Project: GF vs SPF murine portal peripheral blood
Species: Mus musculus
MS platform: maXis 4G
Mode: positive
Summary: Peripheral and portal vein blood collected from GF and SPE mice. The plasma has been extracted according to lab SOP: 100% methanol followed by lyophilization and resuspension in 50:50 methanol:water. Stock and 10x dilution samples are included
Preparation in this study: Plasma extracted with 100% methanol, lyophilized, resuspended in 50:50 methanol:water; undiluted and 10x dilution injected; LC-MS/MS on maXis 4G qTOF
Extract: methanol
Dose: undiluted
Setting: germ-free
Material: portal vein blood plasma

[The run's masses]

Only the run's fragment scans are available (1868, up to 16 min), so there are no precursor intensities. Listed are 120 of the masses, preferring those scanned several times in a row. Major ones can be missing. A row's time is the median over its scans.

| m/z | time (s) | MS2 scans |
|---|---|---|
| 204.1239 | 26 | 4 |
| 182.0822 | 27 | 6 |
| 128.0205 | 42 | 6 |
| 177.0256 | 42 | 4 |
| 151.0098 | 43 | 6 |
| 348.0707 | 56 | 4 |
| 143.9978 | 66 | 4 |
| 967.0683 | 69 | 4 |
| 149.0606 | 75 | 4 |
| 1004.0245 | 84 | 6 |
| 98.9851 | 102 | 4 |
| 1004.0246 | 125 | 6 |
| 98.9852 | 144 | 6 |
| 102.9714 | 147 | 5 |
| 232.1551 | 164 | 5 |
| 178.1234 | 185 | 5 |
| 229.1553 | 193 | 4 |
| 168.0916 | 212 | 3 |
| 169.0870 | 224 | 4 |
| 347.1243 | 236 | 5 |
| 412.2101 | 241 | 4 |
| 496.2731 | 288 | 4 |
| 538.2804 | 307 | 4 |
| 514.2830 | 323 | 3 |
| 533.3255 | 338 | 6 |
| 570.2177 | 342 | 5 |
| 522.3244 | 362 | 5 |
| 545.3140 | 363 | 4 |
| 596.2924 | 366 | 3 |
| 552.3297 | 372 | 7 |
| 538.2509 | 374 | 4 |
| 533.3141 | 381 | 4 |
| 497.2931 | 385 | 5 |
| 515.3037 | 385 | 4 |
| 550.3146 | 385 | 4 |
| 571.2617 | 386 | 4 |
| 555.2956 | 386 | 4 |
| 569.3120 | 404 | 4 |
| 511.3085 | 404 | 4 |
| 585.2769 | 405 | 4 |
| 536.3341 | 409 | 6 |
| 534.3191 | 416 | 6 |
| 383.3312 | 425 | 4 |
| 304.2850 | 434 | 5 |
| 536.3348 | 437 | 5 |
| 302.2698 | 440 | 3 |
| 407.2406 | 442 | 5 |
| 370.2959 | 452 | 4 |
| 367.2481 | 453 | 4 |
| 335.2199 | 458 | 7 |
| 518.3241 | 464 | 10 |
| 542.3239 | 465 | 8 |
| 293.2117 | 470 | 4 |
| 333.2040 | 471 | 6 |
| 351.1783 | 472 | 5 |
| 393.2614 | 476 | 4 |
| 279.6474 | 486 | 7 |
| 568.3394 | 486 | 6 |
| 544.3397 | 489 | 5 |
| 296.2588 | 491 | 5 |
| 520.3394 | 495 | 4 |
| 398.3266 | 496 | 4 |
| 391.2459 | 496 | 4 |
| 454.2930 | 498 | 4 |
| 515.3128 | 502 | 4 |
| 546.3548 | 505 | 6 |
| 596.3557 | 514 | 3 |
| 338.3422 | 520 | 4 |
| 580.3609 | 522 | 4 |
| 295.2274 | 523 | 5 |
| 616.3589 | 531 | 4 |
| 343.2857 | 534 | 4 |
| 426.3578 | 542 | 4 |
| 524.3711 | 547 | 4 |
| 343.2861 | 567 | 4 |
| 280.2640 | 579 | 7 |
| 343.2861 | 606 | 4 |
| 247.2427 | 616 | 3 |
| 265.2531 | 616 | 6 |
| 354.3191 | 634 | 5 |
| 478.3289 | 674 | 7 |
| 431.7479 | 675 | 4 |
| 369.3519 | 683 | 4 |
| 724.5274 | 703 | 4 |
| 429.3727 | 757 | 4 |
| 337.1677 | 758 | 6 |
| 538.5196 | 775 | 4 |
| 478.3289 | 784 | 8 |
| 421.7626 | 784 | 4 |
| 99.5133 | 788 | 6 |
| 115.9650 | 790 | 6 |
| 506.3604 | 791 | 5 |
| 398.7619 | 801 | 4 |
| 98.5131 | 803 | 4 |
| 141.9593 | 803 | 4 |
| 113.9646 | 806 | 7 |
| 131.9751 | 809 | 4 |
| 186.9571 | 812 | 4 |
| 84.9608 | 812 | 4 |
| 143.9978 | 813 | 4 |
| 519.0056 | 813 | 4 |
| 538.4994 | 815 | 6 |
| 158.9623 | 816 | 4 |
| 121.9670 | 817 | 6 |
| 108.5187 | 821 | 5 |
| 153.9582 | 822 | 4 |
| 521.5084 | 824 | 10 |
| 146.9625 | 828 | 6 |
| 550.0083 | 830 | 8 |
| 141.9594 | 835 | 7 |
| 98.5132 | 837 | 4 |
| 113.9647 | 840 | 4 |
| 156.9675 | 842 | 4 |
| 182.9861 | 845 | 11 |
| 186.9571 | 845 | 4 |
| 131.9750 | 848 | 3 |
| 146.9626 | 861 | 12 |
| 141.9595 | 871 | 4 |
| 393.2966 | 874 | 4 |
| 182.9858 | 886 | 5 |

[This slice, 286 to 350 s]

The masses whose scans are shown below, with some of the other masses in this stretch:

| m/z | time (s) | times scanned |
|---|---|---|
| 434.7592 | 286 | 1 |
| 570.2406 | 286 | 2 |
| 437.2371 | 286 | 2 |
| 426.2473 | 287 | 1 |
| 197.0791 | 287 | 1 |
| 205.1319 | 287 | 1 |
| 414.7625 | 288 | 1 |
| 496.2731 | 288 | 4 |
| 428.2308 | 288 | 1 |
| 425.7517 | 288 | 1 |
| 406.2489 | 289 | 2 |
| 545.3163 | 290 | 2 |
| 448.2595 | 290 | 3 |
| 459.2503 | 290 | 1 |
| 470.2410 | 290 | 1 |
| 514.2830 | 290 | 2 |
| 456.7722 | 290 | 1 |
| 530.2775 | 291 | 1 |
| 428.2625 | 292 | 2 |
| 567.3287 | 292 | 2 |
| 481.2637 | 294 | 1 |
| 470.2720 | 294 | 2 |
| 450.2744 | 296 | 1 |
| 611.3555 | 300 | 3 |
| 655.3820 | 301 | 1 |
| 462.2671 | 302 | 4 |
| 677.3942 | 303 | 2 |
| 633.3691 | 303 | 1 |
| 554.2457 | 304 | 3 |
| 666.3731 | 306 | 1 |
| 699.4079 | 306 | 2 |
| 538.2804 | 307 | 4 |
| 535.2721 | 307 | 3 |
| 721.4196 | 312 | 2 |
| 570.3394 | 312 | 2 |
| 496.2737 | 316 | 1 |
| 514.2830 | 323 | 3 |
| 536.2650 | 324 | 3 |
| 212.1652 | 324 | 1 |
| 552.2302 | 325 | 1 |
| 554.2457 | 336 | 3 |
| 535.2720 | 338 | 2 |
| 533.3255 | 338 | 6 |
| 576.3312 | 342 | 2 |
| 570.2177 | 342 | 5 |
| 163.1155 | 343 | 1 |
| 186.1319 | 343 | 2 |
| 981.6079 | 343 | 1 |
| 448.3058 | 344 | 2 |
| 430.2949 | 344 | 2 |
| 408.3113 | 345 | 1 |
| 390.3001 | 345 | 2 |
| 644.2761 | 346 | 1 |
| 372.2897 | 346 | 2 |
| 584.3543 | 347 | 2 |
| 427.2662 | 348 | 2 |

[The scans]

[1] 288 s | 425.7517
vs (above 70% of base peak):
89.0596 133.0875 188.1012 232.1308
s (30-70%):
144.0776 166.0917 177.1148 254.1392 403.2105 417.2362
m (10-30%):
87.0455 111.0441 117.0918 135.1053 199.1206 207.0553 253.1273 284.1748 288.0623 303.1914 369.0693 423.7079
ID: By mass alone: 144.0776 C5H10N3O2+, 117.0918 C6H13O2+, 111.0441 C6H7O2+. Formula: undetermined. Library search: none.

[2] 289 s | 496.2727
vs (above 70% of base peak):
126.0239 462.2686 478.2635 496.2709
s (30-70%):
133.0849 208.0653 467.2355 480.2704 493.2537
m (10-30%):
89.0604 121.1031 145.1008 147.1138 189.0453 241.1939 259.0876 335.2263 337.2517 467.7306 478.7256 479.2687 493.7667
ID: Neutral losses: H2O to 478.2635. By mass alone: 147.1138 C6H15N2O2+, 89.0604 C4H9O2+. Often a marker: 89.0604 (polyethylene glycol unit); isomers are possible. Formula: undetermined. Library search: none.

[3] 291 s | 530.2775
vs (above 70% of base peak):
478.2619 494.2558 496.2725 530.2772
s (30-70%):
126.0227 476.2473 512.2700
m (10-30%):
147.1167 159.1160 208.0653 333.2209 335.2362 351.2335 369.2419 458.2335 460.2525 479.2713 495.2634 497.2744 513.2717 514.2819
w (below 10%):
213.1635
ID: Neutral losses: H2O to 512.2700, 3 H2O to 476.2473. Formula: undetermined. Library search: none.

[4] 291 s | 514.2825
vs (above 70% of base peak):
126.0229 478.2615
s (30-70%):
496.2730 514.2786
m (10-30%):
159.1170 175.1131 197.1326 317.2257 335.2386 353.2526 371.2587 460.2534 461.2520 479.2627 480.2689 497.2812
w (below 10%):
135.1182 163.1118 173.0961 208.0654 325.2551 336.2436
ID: Neutral losses: 3 H2O to 460.2534. Formula: undetermined. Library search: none.

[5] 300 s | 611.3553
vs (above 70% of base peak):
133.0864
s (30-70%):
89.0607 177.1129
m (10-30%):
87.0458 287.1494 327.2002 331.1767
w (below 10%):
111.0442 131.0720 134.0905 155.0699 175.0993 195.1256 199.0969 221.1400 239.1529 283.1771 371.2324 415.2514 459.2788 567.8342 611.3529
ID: By mass alone: 133.0864 C6H13O3+, 111.0442 C6H7O2+. Often a marker: 133.0864 (polyethylene glycol unit); isomers are possible. Formula: undetermined. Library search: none.

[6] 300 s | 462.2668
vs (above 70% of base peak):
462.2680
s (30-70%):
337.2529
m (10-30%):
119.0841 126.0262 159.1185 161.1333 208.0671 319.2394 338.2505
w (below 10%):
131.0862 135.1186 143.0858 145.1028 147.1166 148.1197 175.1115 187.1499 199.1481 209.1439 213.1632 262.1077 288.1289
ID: Composition C26H40NO4S+; not identified further.

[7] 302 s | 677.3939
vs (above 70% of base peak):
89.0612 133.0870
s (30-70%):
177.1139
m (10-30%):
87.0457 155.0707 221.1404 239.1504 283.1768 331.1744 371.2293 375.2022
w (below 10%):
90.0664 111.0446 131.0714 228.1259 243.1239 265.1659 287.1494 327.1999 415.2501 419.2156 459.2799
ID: By mass alone: 155.0707 C8H11O3+, 111.0446 C6H7O2+. Formula: undetermined. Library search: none.

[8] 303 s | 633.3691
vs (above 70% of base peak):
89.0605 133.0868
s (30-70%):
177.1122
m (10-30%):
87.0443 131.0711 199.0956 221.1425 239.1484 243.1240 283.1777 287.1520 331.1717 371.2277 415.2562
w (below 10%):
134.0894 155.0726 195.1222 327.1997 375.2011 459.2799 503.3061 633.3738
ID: Tentatively COC(=O)CCOCCOCCOCCOCCOCCOCCOCCOCCOCCOCCOCCOCCO (C28H56O15, [M+H]+). A better scan would help confirm this.
Peak assignments:
- m/z 87.0443 C4H7O2+
- m/z 89.0605 C4H9O2+
- m/z 131.0711 C6H11O3+
- m/z 133.0868 C6H13O3+
- m/z 177.1122 C8H17O4+
- m/z 243.1240 C12H19O5+
- m/z 331.1717 C23H23O2+
- m/z 415.2562 C18H39O10+
- m/z 633.3738 C28H57O15+ precursor
Ranked candidates for C28H56O15 [M+H]+:
- 0.65 COC(=O)CCOCCOCCOCCOCCOCCOCCOCCOCCOCCOCCOCCOCCO
- 0.35 other

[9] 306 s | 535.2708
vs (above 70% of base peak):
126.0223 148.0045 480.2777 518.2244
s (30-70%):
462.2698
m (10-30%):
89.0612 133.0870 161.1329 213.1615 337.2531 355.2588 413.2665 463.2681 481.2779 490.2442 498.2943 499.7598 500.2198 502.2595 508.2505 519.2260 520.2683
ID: By mass alone: 161.1329 C12H17+, 133.0870 C6H13O3+. Formula: undetermined. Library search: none.

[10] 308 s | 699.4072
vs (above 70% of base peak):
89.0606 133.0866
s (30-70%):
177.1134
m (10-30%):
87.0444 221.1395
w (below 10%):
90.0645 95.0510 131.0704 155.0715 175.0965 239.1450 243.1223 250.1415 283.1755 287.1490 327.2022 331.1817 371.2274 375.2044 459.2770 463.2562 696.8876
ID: Best ion formula, uncertain: C40H59O10+. The call may need more than this one scan.
Peak assignments:
- m/z 87.0444 C4H7O2+
- m/z 131.0704 C6H11O3+
- m/z 155.0715 C8H11O3+
- m/z 175.0965 C8H15O4+
- m/z 239.1450 C17H19O+
- m/z 283.1755 C12H27O7+
- m/z 327.2022 C14H31O8+
- m/z 459.2770 C27H39O6+
- m/z 463.2562 C22H39O10+

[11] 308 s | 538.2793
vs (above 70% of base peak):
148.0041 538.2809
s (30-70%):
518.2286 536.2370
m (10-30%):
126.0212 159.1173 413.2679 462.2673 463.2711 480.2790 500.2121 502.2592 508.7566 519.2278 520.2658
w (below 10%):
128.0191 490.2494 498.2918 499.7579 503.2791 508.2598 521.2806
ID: Ion C26H45NNaO7S+, likely [M+Na]+ of C26H45NO7S; structure open.

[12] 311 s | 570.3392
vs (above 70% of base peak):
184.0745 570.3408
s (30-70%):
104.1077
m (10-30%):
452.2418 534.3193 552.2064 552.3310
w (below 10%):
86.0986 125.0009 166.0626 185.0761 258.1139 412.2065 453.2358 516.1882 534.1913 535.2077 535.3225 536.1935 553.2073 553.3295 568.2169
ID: A weak lead: LPC 18:1;O3, C26H52NO10P, [M+H]+.
Peak assignments:
- m/z 104.1077 C5H14NO+
- m/z 125.0009 C2H6O4P+
- m/z 166.0626 C5H13NO3P+
- m/z 184.0745 C5H15NO4P+
- m/z 452.2418 C20H39NO8P+
- m/z 552.3310 C26H51NO9P+ (H2O lost)
- m/z 570.3408 C26H53NO10P+ precursor

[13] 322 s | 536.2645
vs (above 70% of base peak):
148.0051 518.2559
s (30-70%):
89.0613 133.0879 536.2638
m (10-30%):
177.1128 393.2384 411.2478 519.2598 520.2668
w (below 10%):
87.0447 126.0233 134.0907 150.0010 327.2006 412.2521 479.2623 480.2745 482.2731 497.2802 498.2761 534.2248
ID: Neutral losses: H2O to 518.2559. By mass alone: 87.0447 C4H7O2+. Formula: undetermined. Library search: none.

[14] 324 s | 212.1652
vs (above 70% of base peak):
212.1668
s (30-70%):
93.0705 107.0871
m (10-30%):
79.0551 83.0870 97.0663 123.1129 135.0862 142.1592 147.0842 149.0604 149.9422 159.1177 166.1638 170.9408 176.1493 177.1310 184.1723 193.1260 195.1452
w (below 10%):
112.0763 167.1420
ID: Composition C12H22NO2+; not identified further. A better scan would help confirm this.

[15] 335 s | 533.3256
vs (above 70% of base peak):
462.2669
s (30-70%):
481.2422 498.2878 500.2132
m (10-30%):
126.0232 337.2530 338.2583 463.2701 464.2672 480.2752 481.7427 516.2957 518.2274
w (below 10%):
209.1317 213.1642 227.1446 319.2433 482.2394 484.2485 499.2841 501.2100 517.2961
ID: Composition C26H49N2O7S+; not identified further. A better scan would help confirm this.

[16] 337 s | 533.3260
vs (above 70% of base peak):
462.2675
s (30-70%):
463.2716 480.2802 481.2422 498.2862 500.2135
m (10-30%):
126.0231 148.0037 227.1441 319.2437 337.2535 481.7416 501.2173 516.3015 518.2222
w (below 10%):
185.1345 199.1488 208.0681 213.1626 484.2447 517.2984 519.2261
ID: Composition C26H49N2O7S+; not identified further. A better scan would help confirm this.
Peak assignments:
- m/z 126.0231 C2H8NO3S+
- m/z 199.1488 C15H19+
- m/z 227.1441 C16H19O+
- m/z 319.2437 C24H31+
- m/z 480.2802 C26H42NO5S+ (2 H2O + NH3 lost)
- m/z 516.3015 C26H46NO7S+ (NH3 lost)
Ranked candidates for C26H45NO7S [M+NH4]+:
- 0.12 CC(CCC(=O)NCCS(=O)(=O)O)C1CCC2C3CC(O)C4CC(O)CCC4(C)C3CC(O)C12C
- 0.11 Taurocholic acid, CC(CCC(=O)NCCS(=O)(=O)O)C1CCC2C3C(O)CC4CC(O)CCC4(C)C3CC(O)C12C
- 0.05 taurohyocholic acid, CC(CCC(=O)NCCS(=O)(=O)O)C1CCC2C3C(O)C(O)C4CC(O)CCC4(C)C3CCC12C
- 0.03 CC1CC(O)CC2CC(O)C3C(CC(O)C4(C)C(C(C)CCC(=O)NCCS(=O)(=O)O)CCC34)C12
- 0.69 other

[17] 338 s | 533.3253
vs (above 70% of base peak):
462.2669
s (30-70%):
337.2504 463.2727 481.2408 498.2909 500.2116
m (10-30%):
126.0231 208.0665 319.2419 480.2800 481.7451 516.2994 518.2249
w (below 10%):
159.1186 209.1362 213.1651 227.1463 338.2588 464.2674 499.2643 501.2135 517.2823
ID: Likely Taurocholic acid, CC(CCC(=O)NCCS(=O)(=O)O)C1CCC2C3C(O)CC4CC(O)CCC4(C)C3CC(O)C12C or a close isomer (C26H45NO7S, [M+NH4]+). Likely class: Steroids and steroid derivatives.
Peak assignments:
- m/z 126.0231 C2H8NO3S+
- m/z 208.0665 C10H12N2OS+•
- m/z 209.1362 C13H21S+
- m/z 213.1651 C16H21+
- m/z 319.2419 C16H35N2O2S+
- m/z 337.2504 C19H33N2O3+
- m/z 480.2800 C26H42NO5S+ (2 H2O + NH3 lost)
- m/z 498.2909 C26H44NO6S+ (H2O + NH3 lost)
Ranked candidates for C26H45NO7S [M+NH4]+:
- 0.42 Taurocholic acid, CC(CCC(=O)NCCS(=O)(=O)O)C1CCC2C3C(O)CC4CC(O)CCC4(C)C3CC(O)C12C
- 0.09 CC(CCC(=O)NCCS(=O)(=O)O)C1CCC2C3(O)CCC4CC(O)CCC4(C)C3CC(O)C12C
- 0.05 CC(CCC(=O)NCCS(=O)(=O)O)C1CCC2C3C(O)CC4CC(O)CCC4(C)C3(O)CCC12C
- 0.05 CC1CC(O)CC2CC(O)C3C(CC(O)C4(C)C(C(C)CCC(=O)NCCS(=O)(=O)O)CCC34)C12
- 0.04 CC(CCC(=O)NCCS(=O)(=O)O)C1C(O)CC2C3C(O)CC4CC(O)CCC4(C)C3CCC21C
- 0.35 other

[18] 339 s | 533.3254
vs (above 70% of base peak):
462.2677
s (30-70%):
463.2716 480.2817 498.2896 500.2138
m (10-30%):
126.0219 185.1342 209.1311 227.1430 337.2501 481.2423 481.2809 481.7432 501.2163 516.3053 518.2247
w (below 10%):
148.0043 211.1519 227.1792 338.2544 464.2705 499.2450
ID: Composition C26H49N2O7S+; not identified further. A better scan would help confirm this.

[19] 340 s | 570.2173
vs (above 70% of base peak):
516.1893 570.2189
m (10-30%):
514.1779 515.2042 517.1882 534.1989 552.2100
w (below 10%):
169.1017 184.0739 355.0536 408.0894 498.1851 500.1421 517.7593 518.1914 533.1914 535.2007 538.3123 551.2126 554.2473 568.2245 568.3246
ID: Neutral losses: H2O to 552.2100, 2 H2O to 534.1989, 3 H2O to 516.1893. By mass alone: 169.1017 C13H13+. Formula: undetermined. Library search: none.

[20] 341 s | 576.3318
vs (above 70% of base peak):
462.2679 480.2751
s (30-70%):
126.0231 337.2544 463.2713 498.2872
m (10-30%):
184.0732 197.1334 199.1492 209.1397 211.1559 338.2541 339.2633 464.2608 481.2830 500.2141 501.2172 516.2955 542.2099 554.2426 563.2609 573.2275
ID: Neutral losses: C6H6 to 498.2872. Formula: undetermined. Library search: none.

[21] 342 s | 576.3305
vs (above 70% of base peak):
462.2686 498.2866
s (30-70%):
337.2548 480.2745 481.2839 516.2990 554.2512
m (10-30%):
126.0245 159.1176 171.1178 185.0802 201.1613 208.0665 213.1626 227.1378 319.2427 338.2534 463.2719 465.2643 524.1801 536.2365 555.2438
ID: Neutral losses: C6H6 to 498.2866. By mass alone: 171.1178 C13H15+, 159.1176 C12H15+. Formula: undetermined. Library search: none.

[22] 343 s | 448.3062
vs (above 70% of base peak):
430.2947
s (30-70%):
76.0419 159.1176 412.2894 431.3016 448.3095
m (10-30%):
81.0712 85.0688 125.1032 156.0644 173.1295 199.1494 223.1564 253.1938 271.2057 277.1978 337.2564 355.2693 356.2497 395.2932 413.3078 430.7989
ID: Best ion formula, uncertain: C26H42NO5+.

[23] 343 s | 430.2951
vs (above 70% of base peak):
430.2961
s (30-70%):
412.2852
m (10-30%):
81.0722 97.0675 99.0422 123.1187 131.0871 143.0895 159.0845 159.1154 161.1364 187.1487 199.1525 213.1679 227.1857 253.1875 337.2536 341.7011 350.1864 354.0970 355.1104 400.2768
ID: Best ion formula, uncertain: C26H40NO4+. Much of the strong signal is not assigned to this ion.

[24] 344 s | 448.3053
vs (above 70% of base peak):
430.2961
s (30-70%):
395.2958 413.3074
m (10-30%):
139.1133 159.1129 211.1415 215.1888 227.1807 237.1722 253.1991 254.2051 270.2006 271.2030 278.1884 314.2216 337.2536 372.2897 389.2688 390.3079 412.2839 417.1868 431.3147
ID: Neutral losses: H2O to 430.2961. Formula: undetermined. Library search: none.

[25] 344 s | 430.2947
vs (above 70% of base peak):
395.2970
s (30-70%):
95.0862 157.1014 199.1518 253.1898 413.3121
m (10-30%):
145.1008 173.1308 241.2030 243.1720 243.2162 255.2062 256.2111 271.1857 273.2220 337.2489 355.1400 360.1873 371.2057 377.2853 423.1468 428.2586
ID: By mass alone: 157.1014 C12H13+, 95.0862 C7H11+. Formula: undetermined. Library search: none.

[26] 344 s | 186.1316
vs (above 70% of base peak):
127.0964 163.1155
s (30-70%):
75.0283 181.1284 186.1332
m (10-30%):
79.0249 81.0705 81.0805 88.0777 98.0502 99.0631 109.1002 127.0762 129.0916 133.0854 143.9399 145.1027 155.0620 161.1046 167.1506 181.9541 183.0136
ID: By mass alone: 81.0705 C6H9+. Formula: undetermined. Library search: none.

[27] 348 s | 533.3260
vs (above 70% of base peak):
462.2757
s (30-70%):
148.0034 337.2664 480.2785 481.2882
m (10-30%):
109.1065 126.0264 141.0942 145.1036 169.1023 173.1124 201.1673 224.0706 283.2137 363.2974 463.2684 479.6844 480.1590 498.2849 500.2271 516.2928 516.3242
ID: Best ion formula, uncertain: C26H49N2O7S+. A better scan would help confirm this.

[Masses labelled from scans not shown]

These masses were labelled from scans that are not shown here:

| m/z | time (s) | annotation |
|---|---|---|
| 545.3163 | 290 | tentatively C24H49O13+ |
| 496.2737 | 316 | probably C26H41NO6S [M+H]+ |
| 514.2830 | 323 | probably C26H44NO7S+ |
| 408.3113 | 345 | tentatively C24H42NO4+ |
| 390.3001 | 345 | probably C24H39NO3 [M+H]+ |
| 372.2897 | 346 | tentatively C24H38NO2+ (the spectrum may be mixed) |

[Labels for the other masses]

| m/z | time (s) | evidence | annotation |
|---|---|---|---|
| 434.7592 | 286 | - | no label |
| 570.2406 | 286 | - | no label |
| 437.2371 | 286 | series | probably a PEG-type polymer or detergent, in a series 44.026 Da apart in neutral mass |
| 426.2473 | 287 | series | probably a PEG-type polymer or detergent, in a series 44.026 Da apart in neutral mass |
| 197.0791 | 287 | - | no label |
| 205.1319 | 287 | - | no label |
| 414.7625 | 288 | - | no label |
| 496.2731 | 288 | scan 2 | no label |
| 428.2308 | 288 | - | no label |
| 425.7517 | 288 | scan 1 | no label |
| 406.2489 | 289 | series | probably a PEG-type polymer or detergent, in a series 44.026 Da apart in neutral mass |
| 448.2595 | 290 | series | probably a PEG-type polymer or detergent, in a series 44.026 Da apart in neutral mass |
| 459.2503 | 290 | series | probably a PEG-type polymer or detergent, in a series 44.026 Da apart in neutral mass |
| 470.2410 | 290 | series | probably a PEG-type polymer or detergent, in a series 44.026 Da apart in neutral mass |
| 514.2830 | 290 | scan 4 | no label |
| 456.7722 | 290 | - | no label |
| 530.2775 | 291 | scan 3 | no label |
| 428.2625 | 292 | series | probably a PEG-type polymer or detergent, in a series 44.026 Da apart in neutral mass |
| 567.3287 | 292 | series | probably a PEG-type polymer or detergent, in a series 44.026 Da apart in neutral mass |
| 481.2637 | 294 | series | probably a PEG-type polymer or detergent, in a series 44.026 Da apart in neutral mass |
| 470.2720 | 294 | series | probably a PEG-type polymer or detergent, in a series 44.026 Da apart in neutral mass |
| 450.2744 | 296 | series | probably a PEG-type polymer or detergent, in a series 44.026 Da apart in neutral mass |
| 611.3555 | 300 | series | probably a PEG-type polymer or detergent, in a series 44.026 Da apart in neutral mass |
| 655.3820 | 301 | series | probably a PEG-type polymer or detergent, in a series 44.026 Da apart in neutral mass |
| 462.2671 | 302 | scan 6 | probably C26H40NO4S+ |
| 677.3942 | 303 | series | probably a PEG-type polymer or detergent, in a series 44.026 Da apart in neutral mass |
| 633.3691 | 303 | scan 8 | tentatively COC(=O)CCOCCOCCOCCOCCOCCOCCOCCOCCOCCOCCOCCOCCO, C28H56O15 [M+H]+, usually a lab contaminant |
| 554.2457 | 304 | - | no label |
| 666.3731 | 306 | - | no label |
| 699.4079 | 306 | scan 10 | tentatively C40H59O10+, in a PEG-type series, so probably a contaminant |
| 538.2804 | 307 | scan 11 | probably C26H45NO7S [M+Na]+ |
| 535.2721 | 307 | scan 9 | no label |
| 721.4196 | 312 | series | probably a PEG-type polymer or detergent, in a series 44.026 Da apart in neutral mass |
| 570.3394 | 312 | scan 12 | tentatively LPC 18:1;O3, C26H52NO10P [M+H]+ |
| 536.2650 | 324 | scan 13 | no label |
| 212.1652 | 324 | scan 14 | probably C12H22NO2+ |
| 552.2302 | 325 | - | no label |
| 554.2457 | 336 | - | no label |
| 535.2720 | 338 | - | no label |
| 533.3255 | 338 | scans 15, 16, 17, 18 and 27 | likely Taurocholic acid or an isomer, C26H45NO7S [M+NH4]+ |
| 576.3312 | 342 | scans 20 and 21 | no label |
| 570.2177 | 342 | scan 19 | no label |
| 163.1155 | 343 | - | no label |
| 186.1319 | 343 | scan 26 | no label |
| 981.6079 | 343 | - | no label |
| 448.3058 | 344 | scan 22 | tentatively C26H42NO5+ |
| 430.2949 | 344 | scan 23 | tentatively C26H40NO4+ (the spectrum may be mixed) |
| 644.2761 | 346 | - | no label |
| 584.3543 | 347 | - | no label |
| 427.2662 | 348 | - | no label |